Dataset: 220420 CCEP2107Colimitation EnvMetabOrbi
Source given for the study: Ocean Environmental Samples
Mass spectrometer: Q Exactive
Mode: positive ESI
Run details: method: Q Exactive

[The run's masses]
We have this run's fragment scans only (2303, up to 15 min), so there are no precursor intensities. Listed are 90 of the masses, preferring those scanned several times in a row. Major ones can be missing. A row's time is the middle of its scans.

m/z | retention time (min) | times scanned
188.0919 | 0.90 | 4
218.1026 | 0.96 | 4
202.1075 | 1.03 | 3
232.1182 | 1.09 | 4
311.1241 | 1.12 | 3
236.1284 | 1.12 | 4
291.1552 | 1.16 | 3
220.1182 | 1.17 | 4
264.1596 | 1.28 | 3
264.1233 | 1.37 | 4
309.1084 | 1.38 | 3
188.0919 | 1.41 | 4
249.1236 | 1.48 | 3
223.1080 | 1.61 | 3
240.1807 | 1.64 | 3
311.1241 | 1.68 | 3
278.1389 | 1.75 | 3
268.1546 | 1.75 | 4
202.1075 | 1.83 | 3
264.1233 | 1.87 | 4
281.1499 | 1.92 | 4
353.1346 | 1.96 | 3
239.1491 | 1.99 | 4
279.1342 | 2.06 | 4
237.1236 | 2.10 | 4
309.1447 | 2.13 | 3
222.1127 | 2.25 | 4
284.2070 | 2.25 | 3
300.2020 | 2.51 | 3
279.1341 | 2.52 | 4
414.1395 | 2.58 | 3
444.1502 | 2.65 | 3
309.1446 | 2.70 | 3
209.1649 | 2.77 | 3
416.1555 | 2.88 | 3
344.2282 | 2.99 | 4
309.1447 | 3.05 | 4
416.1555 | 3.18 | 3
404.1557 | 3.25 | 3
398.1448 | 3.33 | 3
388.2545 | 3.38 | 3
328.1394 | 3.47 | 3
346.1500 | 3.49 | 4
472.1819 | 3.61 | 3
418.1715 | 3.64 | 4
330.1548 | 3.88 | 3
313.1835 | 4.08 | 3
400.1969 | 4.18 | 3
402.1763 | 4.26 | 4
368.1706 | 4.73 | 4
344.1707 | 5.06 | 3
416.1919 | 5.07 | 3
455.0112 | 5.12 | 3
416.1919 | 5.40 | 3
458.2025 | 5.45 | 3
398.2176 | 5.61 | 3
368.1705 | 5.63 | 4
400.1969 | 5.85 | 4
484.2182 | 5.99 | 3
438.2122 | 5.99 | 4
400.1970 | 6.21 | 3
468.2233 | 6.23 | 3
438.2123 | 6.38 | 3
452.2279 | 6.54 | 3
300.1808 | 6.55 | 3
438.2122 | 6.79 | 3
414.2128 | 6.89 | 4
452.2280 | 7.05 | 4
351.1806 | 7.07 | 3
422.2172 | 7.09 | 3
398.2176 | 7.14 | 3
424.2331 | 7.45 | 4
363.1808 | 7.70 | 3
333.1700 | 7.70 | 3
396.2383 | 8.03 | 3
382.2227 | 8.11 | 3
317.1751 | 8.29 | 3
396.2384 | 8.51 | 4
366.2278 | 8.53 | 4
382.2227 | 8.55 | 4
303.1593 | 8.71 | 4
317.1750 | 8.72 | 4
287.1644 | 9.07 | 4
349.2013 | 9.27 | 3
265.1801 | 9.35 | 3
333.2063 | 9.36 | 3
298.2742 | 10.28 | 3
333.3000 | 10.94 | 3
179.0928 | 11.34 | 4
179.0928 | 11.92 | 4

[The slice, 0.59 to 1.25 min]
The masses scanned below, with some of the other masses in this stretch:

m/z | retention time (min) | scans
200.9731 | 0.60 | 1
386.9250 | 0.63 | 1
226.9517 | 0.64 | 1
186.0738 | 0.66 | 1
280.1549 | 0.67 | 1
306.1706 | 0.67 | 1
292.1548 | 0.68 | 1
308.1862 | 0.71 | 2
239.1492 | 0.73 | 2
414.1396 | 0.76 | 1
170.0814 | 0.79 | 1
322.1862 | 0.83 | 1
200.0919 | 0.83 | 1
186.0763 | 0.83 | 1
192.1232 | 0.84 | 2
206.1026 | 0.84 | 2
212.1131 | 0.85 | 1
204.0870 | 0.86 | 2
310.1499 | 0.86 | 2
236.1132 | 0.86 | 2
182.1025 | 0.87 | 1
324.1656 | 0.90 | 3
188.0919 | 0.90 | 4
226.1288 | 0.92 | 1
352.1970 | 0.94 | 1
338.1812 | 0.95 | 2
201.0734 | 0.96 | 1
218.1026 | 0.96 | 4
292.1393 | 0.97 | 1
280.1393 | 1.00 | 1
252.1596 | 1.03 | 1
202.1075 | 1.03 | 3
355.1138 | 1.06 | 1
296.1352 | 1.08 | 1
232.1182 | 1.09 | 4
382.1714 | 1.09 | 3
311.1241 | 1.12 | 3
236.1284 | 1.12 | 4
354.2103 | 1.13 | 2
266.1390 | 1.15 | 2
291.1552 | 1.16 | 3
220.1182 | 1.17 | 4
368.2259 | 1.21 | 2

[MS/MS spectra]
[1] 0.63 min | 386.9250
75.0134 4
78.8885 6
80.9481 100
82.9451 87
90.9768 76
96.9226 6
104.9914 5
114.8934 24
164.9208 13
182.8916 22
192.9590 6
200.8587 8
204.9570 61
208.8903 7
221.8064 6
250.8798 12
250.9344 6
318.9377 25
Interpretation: Likely inorganic or metal-containing ion.

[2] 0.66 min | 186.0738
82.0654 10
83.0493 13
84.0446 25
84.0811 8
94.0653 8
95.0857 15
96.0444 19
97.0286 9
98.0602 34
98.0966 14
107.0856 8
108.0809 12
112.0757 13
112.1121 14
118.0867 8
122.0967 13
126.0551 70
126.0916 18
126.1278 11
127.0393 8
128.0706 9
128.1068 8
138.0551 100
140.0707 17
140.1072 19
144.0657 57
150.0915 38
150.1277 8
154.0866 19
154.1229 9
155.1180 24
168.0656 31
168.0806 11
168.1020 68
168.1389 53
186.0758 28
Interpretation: Low-mass fragments fit 144.0657 C6H10NO3+, 118.0867 C5H12NO2+, 84.0811 C5H10N+.

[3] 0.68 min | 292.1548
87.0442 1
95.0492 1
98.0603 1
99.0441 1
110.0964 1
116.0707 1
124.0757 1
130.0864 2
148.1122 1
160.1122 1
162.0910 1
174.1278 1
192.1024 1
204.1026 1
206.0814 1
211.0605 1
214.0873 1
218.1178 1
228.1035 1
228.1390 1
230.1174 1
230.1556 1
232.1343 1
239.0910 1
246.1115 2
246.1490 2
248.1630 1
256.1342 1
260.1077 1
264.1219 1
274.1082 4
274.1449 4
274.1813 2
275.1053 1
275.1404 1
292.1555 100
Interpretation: Ion formula C16H22NO4+; adduct and structure open.
Peak assignments:
m/z 87.0442 C4H7O2+
m/z 95.0492 C6H7O+ loss of C10H15NO3
m/z 98.0603 C5H8NO+ loss of C11H14O3
m/z 99.0441 C5H7O2+ loss of C11H15NO2
m/z 110.0964 C7H12N+ loss of C9H10O4
m/z 116.0707 C5H10NO2+ loss of C11H12O2
m/z 124.0757 C7H10NO+ loss of C9H12O3
m/z 130.0864 C6H12NO2+ loss of C10H10O2
m/z 148.1122 C10H14N+ loss of C6H8O4
m/z 160.1122 C11H14N+ loss of C5H8O4
m/z 162.0910 C10H12NO+ loss of C6H10O3
m/z 174.1278 C12H16N+ loss of C4H6O4
m/z 192.1024 C11H14NO2+ loss of C5H8O2
m/z 204.1026 C12H14NO2+ loss of C4H8O2
m/z 206.0814 C11H12NO3+ loss of C5H10O
m/z 214.0873 C13H12NO2+
m/z 218.1178 C13H16NO2+ loss of C3H6O2
m/z 228.1390 C15H18NO+ loss of CH2O2 + H2O
m/z 230.1174 C14H16NO2+ loss of C2H6O2
m/z 232.1343 C14H18NO2+ loss of C2H4O2
m/z 246.1490 C15H20NO2+ loss of CH2O2
m/z 256.1342 C16H18NO2+ loss of 2 H2O
m/z 274.1449 C16H20NO3+ loss of H2O
m/z 292.1555 C16H22NO4+ precursor

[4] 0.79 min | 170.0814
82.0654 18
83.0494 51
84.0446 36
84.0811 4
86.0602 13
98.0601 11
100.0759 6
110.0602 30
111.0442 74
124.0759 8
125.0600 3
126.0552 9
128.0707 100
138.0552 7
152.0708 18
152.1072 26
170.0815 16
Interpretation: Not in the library, but it fragments like 2-Acetamidophenol (CC(=O)Nc1ccccc1O) offset by +18.0106 = +H2O. That gives C8H12NO3+. The link is tentative.
Peak assignments:
m/z 82.0654 C5H8N+ loss of C3H4O3
m/z 83.0494 C5H7O+ loss of C3H5NO2
m/z 98.0601 C5H8NO+ loss of C3H4O2
m/z 100.0759 C5H10NO+ loss of C3H2O2
m/z 110.0602 C6H8NO+ loss of C2H4O2
m/z 111.0442 C6H7O2+ loss of C2H5NO
m/z 128.0707 C6H10NO2+ loss of C2H2O
m/z 152.0708 C8H10NO2+ loss of H2O
m/z 170.0815 C8H12NO3+ precursor

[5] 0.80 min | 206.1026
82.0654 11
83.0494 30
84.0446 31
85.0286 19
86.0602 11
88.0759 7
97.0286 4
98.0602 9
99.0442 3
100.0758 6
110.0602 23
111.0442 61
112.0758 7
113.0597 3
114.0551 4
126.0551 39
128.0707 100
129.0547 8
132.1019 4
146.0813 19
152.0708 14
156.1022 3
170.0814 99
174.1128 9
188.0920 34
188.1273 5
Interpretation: Ion formula C8H16NO5+; adduct and structure open.
Peak assignments:
m/z 82.0654 C5H8N+ loss of C3H8O5
m/z 83.0494 C5H7O+ loss of C3H9NO4
m/z 84.0446 C4H6NO+ loss of C4H10O4
m/z 85.0286 C4H5O2+ loss of C4H11NO3
m/z 86.0602 C4H8NO+ loss of C4H8O4
m/z 88.0759 C4H10NO+ loss of C4H6O4
m/z 98.0602 C5H8NO+ loss of C3H8O4
m/z 100.0758 C5H10NO+ loss of C3H6O4
m/z 110.0602 C6H8NO+
m/z 111.0442 C6H7O2+
m/z 112.0758 C6H10NO+ loss of C2H6O4
m/z 114.0551 C5H8NO2+ loss of C3H8O3
m/z 126.0551 C6H8NO2+
m/z 128.0707 C6H10NO2+ loss of C2H6O3
m/z 129.0547 C6H9O3+ loss of C2H7NO2
m/z 132.1019 C6H14NO2+ loss of C2H2O3
m/z 146.0813 C6H12NO3+ loss of C2H4O2
m/z 152.0708 C8H10NO2+ loss of 3 H2O
m/z 170.0814 C8H12NO3+ loss of 2 H2O
m/z 188.0920 C8H14NO4+ loss of H2O

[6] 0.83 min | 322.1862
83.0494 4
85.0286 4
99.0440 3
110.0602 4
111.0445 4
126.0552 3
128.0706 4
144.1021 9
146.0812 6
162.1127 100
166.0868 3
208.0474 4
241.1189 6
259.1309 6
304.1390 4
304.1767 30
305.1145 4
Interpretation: Ion formula probably C14H28NO7+.
Peak assignments:
m/z 110.0602 C6H8NO+
m/z 111.0445 C6H7O2+
m/z 128.0706 C6H10NO2+ loss of C8H18O5
m/z 144.1021 C7H14NO2+ loss of C7H14O5
m/z 146.0812 C6H12NO3+ loss of C8H16O4
m/z 162.1127 C7H16NO3+ loss of C7H12O4
m/z 304.1767 C14H26NO6+ loss of H2O

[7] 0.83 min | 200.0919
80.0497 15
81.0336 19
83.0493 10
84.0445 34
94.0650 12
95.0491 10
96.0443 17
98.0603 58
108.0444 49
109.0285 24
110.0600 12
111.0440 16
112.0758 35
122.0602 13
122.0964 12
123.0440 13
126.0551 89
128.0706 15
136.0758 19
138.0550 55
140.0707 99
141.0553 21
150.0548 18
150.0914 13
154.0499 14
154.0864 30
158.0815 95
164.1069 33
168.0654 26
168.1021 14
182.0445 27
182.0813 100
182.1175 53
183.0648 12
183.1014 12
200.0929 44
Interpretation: Ion formula C9H14NO4+; adduct and structure open.
Peak assignments:
m/z 80.0497 C5H6N+ loss of C4H8O4
m/z 81.0336 C5H5O+ loss of C4H9NO3
m/z 83.0493 C5H7O+ loss of C4H7NO3
m/z 84.0445 C4H6NO+ loss of C5H8O3
m/z 94.0650 C6H8N+ loss of C3H6O4
m/z 95.0491 C6H7O+ loss of C3H7NO3
m/z 96.0443 C5H6NO+ loss of C4H8O3
m/z 98.0603 C5H8NO+ loss of C4H6O3
m/z 108.0444 C6H6NO+ loss of C3H8O3
m/z 109.0285 C6H5O2+ loss of C3H9NO2
m/z 110.0600 C6H8NO+ loss of C3H6O3
m/z 111.0440 C6H7O2+ loss of C3H7NO2
m/z 112.0758 C6H10NO+ loss of C3H4O3
m/z 122.0602 C7H8NO+ loss of C2H6O3
m/z 122.0964 C8H12N+ loss of CH2O4
m/z 123.0440 C7H7O2+ loss of C2H7NO2
m/z 126.0551 C6H8NO2+ loss of C3H6O2
m/z 128.0706 C6H10NO2+ loss of C3H4O2
m/z 136.0758 C8H10NO+ loss of CH2O2 + H2O
m/z 138.0550 C7H8NO2+ loss of C2H6O2
m/z 140.0707 C7H10NO2+ loss of C2H4O2
m/z 141.0553 C7H9O3+ loss of C2H5NO
m/z 150.0548 C8H8NO2+
m/z 154.0499 C7H8NO3+ loss of C2H6O
m/z 154.0864 C8H12NO2+ loss of CH2O2
m/z 158.0815 C7H12NO3+ loss of C2H2O
m/z 168.0654 C8H10NO3+ loss of CH4O
m/z 182.0813 C9H12NO3+ loss of H2O
m/z 183.0648 C9H11O4+ loss of NH3
m/z 200.0929 C9H14NO4+ precursor

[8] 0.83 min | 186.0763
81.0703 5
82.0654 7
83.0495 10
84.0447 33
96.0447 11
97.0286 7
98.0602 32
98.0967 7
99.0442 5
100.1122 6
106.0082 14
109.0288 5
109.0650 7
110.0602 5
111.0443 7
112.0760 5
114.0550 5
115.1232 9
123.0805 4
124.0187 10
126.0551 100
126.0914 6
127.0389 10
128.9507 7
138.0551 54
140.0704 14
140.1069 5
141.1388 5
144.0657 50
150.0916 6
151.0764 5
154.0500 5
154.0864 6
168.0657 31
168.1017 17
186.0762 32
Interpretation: Ion formula C8H12NO4+; adduct and structure open. Possibly formed in the source.
Peak assignments:
m/z 81.0703 C6H9+ loss of C2H3NO4
m/z 82.0654 C5H8N+ loss of C3H4O4
m/z 83.0495 C5H7O+ loss of C3H5NO3
m/z 84.0447 C4H6NO+ loss of C4H6O3
m/z 96.0447 C5H6NO+ loss of C3H6O3
m/z 97.0286 C5H5O2+ loss of C3H7NO2
m/z 98.0602 C5H8NO+ loss of C3H4O3
m/z 98.0967 C6H12N+ loss of C2O4
m/z 99.0442 C5H7O2+ loss of C3H5NO2
m/z 109.0288 C6H5O2+ loss of C2H7NO2
m/z 109.0650 C7H9O+ loss of CH3NO3
m/z 110.0602 C6H8NO+ loss of C2H4O3
m/z 111.0443 C6H7O2+ loss of C2H5NO2
m/z 112.0760 C6H10NO+ loss of C2H2O3
m/z 114.0550 C5H8NO2+ loss of C3H4O2
m/z 126.0551 C6H8NO2+ loss of C2H4O2
m/z 127.0389 C6H7O3+ loss of C2H5NO
m/z 138.0551 C7H8NO2+ loss of CH4O2
m/z 140.0704 C7H10NO2+ loss of CH2O2
m/z 144.0657 C6H10NO3+ loss of C2H2O
m/z 154.0500 C7H8NO3+ loss of CH4O
m/z 168.0657 C8H10NO3+ loss of H2O
m/z 186.0762 C8H12NO4+ precursor

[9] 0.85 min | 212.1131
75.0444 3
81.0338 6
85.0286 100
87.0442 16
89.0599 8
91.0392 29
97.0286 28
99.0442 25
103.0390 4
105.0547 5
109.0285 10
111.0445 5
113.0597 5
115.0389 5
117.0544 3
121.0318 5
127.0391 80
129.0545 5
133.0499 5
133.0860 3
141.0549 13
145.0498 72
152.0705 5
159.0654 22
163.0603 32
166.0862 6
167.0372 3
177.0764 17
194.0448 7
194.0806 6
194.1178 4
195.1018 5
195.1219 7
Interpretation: Ion C7H18NO6+, likely [M+NH4]+ of C7H14O6; structure open. Likely class: Organooxygen compounds.
Chance of each structure for C7H14O6 [M+NH4]+:
Methyl beta-galactoside, COC1OC(CO)C(O)C(O)C1O, p=0.49
1-(5-hydroxy-4-methoxy-1,3-dioxan-2-yl)ethane-1,2-diol, COC1OC(C(O)CO)OCC1O, p=0.11
other, p=0.40
Peak assignments:
m/z 81.0338 C5H5O+
m/z 85.0286 C4H5O2+
m/z 87.0442 C4H7O2+
m/z 89.0599 C4H9O2+ loss of C3H9NO4
m/z 91.0392 C3H7O3+ loss of C4H11NO3
m/z 97.0286 C5H5O2+
m/z 99.0442 C5H7O2+
m/z 103.0390 C4H7O3+
m/z 105.0547 C4H9O3+ loss of C3H9NO3
m/z 109.0285 C6H5O2+
m/z 111.0445 C6H7O2+
m/z 113.0597 C6H9O2+
m/z 115.0389 C5H7O3+
m/z 127.0391 C6H7O3+
m/z 129.0545 C6H9O3+
m/z 133.0499 C5H9O4+
m/z 141.0549 C7H9O3+
m/z 145.0498 C6H9O4+
m/z 159.0654 C7H11O4+ loss of 2 H2O + NH3
m/z 163.0603 C6H11O5+
m/z 177.0764 C7H13O5+ loss of H2O + NH3

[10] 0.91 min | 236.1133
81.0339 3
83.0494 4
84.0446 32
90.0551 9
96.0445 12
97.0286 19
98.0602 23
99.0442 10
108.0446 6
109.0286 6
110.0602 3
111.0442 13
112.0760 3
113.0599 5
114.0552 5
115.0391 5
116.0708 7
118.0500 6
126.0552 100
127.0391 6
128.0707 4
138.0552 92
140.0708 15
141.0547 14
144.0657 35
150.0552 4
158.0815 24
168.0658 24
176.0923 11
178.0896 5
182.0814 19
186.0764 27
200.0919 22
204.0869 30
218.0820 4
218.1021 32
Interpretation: [M+H]+ of C9H17NO6; probably Methyl 2-acetamido-2-deoxy-glucopyranoside, COC1OC(CO)C(O)C(O)C1NC(C)=O or a near isomer.
Peak assignments:
m/z 84.0446 C4H6NO+ loss of C5H12O5
m/z 90.0551 C3H8NO2+ loss of C6H10O4
m/z 96.0445 C5H6NO+
m/z 97.0286 C5H5O2+
m/z 98.0602 C5H8NO+ loss of C4H10O5
m/z 99.0442 C5H7O2+ loss of C4H11NO4
m/z 108.0446 C6H6NO+
m/z 109.0286 C6H5O2+
m/z 111.0442 C6H7O2+
m/z 113.0599 C6H9O2+ loss of C3H9NO4
m/z 114.0552 C5H8NO2+ loss of C4H10O4
m/z 115.0391 C5H7O3+ loss of C4H11NO3
m/z 116.0708 C5H10NO2+ loss of C4H8O4
m/z 118.0500 C4H8NO3+ loss of C5H10O3
m/z 126.0552 C6H8NO2+
m/z 127.0391 C6H7O3+
m/z 128.0707 C6H10NO2+ loss of C3H8O4
m/z 138.0552 C7H8NO2+
m/z 140.0708 C7H10NO2+
m/z 141.0547 C7H9O3+
m/z 144.0657 C6H10NO3+ loss of C3H8O3
m/z 150.0552 C8H8NO2+
m/z 158.0815 C7H12NO3+ loss of C2H6O3
m/z 168.0658 C8H10NO3+
m/z 176.0923 C7H14NO4+ loss of C2H4O2
m/z 182.0814 C9H12NO3+ loss of 3 H2O
m/z 186.0764 C8H12NO4+
m/z 200.0919 C9H14NO4+ loss of 2 H2O
m/z 204.0869 C8H14NO5+ loss of CH4O
m/z 218.1021 C9H16NO5+ loss of H2O

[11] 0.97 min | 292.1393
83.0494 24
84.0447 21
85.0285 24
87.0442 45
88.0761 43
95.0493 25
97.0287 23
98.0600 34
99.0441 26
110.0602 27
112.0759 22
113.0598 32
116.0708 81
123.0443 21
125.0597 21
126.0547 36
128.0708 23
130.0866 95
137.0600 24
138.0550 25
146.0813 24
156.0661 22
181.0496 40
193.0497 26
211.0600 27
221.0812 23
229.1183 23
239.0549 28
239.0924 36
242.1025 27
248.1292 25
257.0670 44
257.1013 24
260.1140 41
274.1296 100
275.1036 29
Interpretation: Ion formula C12H22NO7+; adduct and structure open.
Peak assignments:
m/z 83.0494 C5H7O+
m/z 84.0447 C4H6NO+
m/z 85.0285 C4H5O2+
m/z 87.0442 C4H7O2+
m/z 88.0761 C4H10NO+
m/z 95.0493 C6H7O+ loss of C6H15NO6
m/z 97.0287 C5H5O2+ loss of C7H17NO5
m/z 98.0600 C5H8NO+ loss of C7H14O6
m/z 99.0441 C5H7O2+ loss of C7H15NO5
m/z 110.0602 C6H8NO+ loss of C6H14O6
m/z 112.0759 C6H10NO+ loss of C6H12O6
m/z 113.0598 C6H9O2+ loss of C6H13NO5
m/z 116.0708 C5H10NO2+ loss of C7H12O5
m/z 123.0443 C7H7O2+
m/z 125.0597 C7H9O2+ loss of C5H13NO5
m/z 126.0547 C6H8NO2+ loss of C6H14O5
m/z 128.0708 C6H10NO2+ loss of C6H12O5
m/z 130.0866 C6H12NO2+ loss of C6H10O5
m/z 137.0600 C8H9O2+
m/z 138.0550 C7H8NO2+
m/z 146.0813 C6H12NO3+ loss of C6H10O4
m/z 156.0661 C7H10NO3+ loss of C5H12O4
m/z 181.0496 C9H9O4+
m/z 193.0497 C10H9O4+
m/z 211.0600 C10H11O5+
m/z 221.0812 C12H13O4+
m/z 239.0924 C12H15O5+ loss of 2 H2O + NH3
m/z 242.1025 C11H16NO5+
m/z 257.1013 C12H17O6+ loss of H2O + NH3
m/z 260.1140 C11H18NO6+ loss of CH4O
m/z 274.1296 C12H20NO6+ loss of H2O

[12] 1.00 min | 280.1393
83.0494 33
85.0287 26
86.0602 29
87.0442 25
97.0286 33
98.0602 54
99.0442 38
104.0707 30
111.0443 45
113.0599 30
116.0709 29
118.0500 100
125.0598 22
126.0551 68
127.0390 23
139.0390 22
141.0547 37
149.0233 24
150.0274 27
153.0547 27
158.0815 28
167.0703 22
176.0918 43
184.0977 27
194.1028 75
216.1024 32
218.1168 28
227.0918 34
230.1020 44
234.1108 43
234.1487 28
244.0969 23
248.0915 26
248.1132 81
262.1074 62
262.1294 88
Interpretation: Ion C11H22NO7+, likely [M+H]+ of C11H21NO7; structure open.
Peak assignments:
m/z 83.0494 C5H7O+ loss of C6H15NO6
m/z 85.0287 C4H5O2+ loss of C7H17NO5
m/z 86.0602 C4H8NO+ loss of C7H14O6
m/z 87.0442 C4H7O2+ loss of C7H15NO5
m/z 97.0286 C5H5O2+
m/z 98.0602 C5H8NO+ loss of C6H14O6
m/z 99.0442 C5H7O2+ loss of C6H15NO5
m/z 104.0707 C4H10NO2+ loss of C7H12O5
m/z 111.0443 C6H7O2+
m/z 113.0599 C6H9O2+ loss of C5H13NO5
m/z 116.0709 C5H10NO2+ loss of C6H12O5
m/z 118.0500 C4H8NO3+ loss of C7H14O4
m/z 125.0598 C7H9O2+
m/z 126.0551 C6H8NO2+
m/z 127.0390 C6H7O3+
m/z 139.0390 C7H7O3+
m/z 141.0547 C7H9O3+
m/z 149.0233 C8H5O3+
m/z 153.0547 C8H9O3+
m/z 158.0815 C7H12NO3+ loss of C4H10O4
m/z 167.0703 C9H11O3+
m/z 176.0918 C7H14NO4+ loss of C4H8O3
m/z 184.0977 C9H14NO3+
m/z 194.1028 C7H16NO5+ loss of C4H6O2
m/z 227.0918 C11H15O5+ loss of 2 H2O + NH3
m/z 230.1020 C10H16NO5+
m/z 248.1132 C10H18NO6+ loss of CH4O
m/z 262.1294 C11H20NO6+ loss of H2O

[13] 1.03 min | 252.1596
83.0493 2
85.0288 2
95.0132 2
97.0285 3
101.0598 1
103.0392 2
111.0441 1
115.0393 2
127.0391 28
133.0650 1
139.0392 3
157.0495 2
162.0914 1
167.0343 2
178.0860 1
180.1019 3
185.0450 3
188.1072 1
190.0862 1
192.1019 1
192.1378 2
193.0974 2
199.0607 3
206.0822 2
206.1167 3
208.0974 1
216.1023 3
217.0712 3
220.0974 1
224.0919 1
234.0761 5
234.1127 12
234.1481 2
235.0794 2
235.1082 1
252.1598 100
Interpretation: Ion formula C14H22NO3+; adduct and structure open.
Peak assignments:
m/z 83.0493 C5H7O+ loss of C9H15NO2
m/z 85.0288 C4H5O2+ loss of C10H17NO
m/z 95.0132 C5H3O2+ loss of C9H19NO
m/z 97.0285 C5H5O2+ loss of C9H17NO
m/z 101.0598 C5H9O2+ loss of C9H13NO
m/z 103.0392 C4H7O3+ loss of C10H15N
m/z 111.0441 C6H7O2+ loss of C8H15NO
m/z 115.0393 C5H7O3+ loss of C9H15N
m/z 127.0391 C6H7O3+ loss of C8H15N
m/z 133.0650 C9H9O+ loss of C5H13NO2
m/z 139.0392 C7H7O3+ loss of C7H15N
m/z 162.0914 C10H12NO+ loss of C4H10O2
m/z 178.0860 C10H12NO2+ loss of C4H10O
m/z 180.1019 C10H14NO2+ loss of C4H8O
m/z 188.1072 C12H14NO+
m/z 190.0862 C11H12NO2+
m/z 192.1019 C11H14NO2+ loss of C3H8O
m/z 192.1378 C12H18NO+ loss of C2H4O2
m/z 208.0974 C11H14NO3+ loss of C3H8
m/z 252.1598 C14H22NO3+ precursor

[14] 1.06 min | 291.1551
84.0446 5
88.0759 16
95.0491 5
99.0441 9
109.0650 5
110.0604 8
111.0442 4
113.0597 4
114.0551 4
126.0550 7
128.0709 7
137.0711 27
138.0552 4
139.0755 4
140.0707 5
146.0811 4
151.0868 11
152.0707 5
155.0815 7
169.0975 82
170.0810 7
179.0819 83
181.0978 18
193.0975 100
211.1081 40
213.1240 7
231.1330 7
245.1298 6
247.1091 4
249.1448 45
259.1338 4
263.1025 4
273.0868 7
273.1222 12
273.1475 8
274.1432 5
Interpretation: Ion C12H23N2O6+, likely [M+H]+ of C12H22N2O6; structure open.
Peak assignments:
m/z 84.0446 C4H6NO+
m/z 88.0759 C4H10NO+
m/z 95.0491 C6H7O+ loss of C6H16N2O5
m/z 99.0441 C5H7O2+ loss of C7H16N2O4
m/z 109.0650 C7H9O+ loss of C5H14N2O5
m/z 110.0604 C6H8NO+ loss of C6H15NO5
m/z 114.0551 C5H8NO2+ loss of C7H15NO4
m/z 126.0550 C6H8NO2+ loss of C6H15NO4
m/z 128.0709 C6H10NO2+ loss of C6H13NO4
m/z 137.0711 C7H9N2O+
m/z 138.0552 C7H8NO2+
m/z 140.0707 C7H10NO2+ loss of C5H13NO4
m/z 146.0811 C6H12NO3+ loss of C6H11NO3
m/z 151.0868 C8H11N2O+
m/z 152.0707 C8H10NO2+
m/z 155.0815 C7H11N2O2+ loss of C5H12O4
m/z 169.0975 C8H13N2O2+ loss of C4H10O4
m/z 170.0810 C8H12NO3+ loss of C4H11NO3
m/z 179.0819 C9H11N2O2+
m/z 181.0978 C9H13N2O2+
m/z 193.0975 C10H13N2O2+
m/z 211.1081 C10H15N2O3+
m/z 213.1240 C10H17N2O3+ loss of C2H6O3
m/z 249.1448 C10H21N2O5+ loss of C2H2O

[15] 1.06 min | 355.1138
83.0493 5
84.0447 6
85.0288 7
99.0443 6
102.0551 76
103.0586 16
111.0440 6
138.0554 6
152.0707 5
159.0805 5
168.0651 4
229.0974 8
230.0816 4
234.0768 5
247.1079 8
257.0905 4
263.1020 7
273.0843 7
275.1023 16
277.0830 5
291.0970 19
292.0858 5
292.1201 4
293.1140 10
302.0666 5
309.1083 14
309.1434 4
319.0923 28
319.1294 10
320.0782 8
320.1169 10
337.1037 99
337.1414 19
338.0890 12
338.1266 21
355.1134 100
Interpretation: Ion C15H19N2O8+, likely [M+H]+ of C15H18N2O8; structure open.
Peak assignments:
m/z 83.0493 C5H7O+
m/z 84.0447 C4H6NO+
m/z 85.0288 C4H5O2+
m/z 99.0443 C5H7O2+
m/z 102.0551 C4H8NO2+
m/z 111.0440 C6H7O2+
m/z 138.0554 C7H8NO2+
m/z 152.0707 C8H10NO2+
m/z 159.0805 C11H11O+ loss of C4H8N2O7
m/z 168.0651 C8H10NO3+ loss of C7H9NO5
m/z 229.0974 C13H13N2O2+ loss of C2H6O6
m/z 230.0816 C13H12NO3+ loss of C2H7NO5
m/z 234.0768 C12H12NO4+ loss of C3H7NO4
m/z 247.1079 C13H15N2O3+ loss of C2H4O5
m/z 263.1020 C13H15N2O4+ loss of C2H4O4
m/z 275.1023 C14H15N2O4+ loss of CH4O4
m/z 277.0830 C13H13N2O5+ loss of C2H6O3
m/z 291.0970 C14H15N2O5+ loss of CH2O2 + H2O
m/z 293.1140 C14H17N2O5+ loss of CH2O3
m/z 302.0666 C15H12NO6+ loss of 2 H2O + NH3
m/z 309.1083 C14H17N2O6+ loss of CH2O2
m/z 319.0923 C15H15N2O6+ loss of 2 H2O
m/z 337.1037 C15H17N2O7+ loss of H2O
m/z 355.1134 C15H19N2O8+ precursor

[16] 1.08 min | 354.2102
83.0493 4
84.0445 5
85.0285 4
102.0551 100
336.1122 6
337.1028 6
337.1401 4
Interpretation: Low-mass fragments fit 102.0551 C4H8NO2+. Candidate ion formulas, none certain: C19H32NO3S+ 0.45.

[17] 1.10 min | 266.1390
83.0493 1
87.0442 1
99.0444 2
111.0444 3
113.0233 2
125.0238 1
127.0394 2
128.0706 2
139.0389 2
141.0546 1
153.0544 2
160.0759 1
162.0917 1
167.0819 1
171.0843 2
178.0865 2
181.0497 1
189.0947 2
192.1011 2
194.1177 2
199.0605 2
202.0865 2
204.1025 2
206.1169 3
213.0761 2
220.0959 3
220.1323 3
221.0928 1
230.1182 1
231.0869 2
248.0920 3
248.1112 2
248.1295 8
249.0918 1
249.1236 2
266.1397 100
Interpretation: Ion formula C14H20NO4+; adduct and structure open.
Peak assignments:
m/z 83.0493 C5H7O+ loss of C9H13NO3
m/z 87.0442 C4H7O2+ loss of C10H13NO2
m/z 99.0444 C5H7O2+ loss of C9H13NO2
m/z 111.0444 C6H7O2+ loss of C8H13NO2
m/z 113.0233 C5H5O3+ loss of C9H15NO
m/z 125.0238 C6H5O3+ loss of C8H15NO
m/z 127.0394 C6H7O3+ loss of C8H13NO
m/z 128.0706 C6H10NO2+ loss of C8H10O2
m/z 139.0389 C7H7O3+ loss of C7H13NO
m/z 141.0546 C7H9O3+ loss of C7H11NO
m/z 153.0544 C8H9O3+ loss of C6H11NO
m/z 160.0759 C10H10NO+ loss of C4H10O3
m/z 162.0917 C10H12NO+ loss of C4H8O3
m/z 178.0865 C10H12NO2+ loss of C4H8O2
m/z 181.0497 C9H9O4+ loss of C5H11N
m/z 194.1177 C11H16NO2+ loss of C3H4O2
m/z 202.0865 C12H12NO2+
m/z 204.1025 C12H14NO2+ loss of C2H6O2
m/z 206.1169 C12H16NO2+ loss of C2H4O2
m/z 230.1182 C14H16NO2+ loss of 2 H2O
m/z 266.1397 C14H20NO4+ precursor

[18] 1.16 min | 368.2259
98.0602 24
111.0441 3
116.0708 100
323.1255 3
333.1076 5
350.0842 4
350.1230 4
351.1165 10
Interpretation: Low-mass fragments fit 116.0708 C5H10NO2+, 98.0602 C5H8NO+. Candidate ion formulas, none certain: C20H34NO3S+ 0.42.

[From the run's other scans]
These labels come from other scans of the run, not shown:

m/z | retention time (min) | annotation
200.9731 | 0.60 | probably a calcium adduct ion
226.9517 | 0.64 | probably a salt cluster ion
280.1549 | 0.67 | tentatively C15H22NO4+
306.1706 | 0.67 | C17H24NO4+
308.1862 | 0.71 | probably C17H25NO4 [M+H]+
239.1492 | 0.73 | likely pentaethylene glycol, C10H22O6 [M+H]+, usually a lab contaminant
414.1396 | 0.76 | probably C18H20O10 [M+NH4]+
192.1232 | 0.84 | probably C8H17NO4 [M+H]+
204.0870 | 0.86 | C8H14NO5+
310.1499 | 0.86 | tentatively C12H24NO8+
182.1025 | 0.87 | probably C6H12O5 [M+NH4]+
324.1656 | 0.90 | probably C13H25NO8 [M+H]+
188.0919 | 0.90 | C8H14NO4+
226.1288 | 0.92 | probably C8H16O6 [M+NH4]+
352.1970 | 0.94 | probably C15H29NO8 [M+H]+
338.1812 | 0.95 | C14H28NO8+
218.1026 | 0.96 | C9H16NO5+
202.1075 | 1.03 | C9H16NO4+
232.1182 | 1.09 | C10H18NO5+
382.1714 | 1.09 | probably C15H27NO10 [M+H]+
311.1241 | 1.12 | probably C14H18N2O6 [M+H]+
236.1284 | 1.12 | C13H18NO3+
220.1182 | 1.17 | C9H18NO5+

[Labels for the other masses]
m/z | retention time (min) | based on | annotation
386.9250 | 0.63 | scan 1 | probably an inorganic or metal-containing ion
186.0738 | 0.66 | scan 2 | not assigned
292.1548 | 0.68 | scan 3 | C16H22NO4+
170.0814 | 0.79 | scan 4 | C8H12NO3+
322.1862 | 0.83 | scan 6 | tentatively C14H28NO7+
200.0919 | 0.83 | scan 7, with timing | probably [M+H-2H2O]+ of the molecule that gives 236.1132 (likely Methyl 2-acetamido-2-deoxy-glucopyranoside or an isomer)
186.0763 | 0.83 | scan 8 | C8H12NO4+
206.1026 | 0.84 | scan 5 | C8H16NO5+
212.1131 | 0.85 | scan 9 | probably C7H14O6 [M+NH4]+
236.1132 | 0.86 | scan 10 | likely Methyl 2-acetamido-2-deoxy-glucopyranoside or an isomer, C9H17NO6 [M+H]+
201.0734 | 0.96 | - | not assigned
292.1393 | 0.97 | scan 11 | C12H22NO7+
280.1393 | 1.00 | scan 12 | probably C11H21NO7 [M+H]+
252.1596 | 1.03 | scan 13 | C14H22NO3+
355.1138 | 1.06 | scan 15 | probably C15H18N2O8 [M+H]+
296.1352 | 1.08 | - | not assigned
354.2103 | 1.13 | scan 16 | not assigned
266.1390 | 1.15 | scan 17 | C14H20NO4+
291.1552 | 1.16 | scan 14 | probably C12H22N2O6 [M+H]+
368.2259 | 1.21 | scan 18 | not assigned

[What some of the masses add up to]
- At 0.86 min, 2 masses probably come from one molecule, likely Methyl 2-acetamido-2-deoxy-glucopyranoside or an isomer (C9H17NO6): 236.1132 [M+H]+ and 200.0919 [M+H-2H2O]+.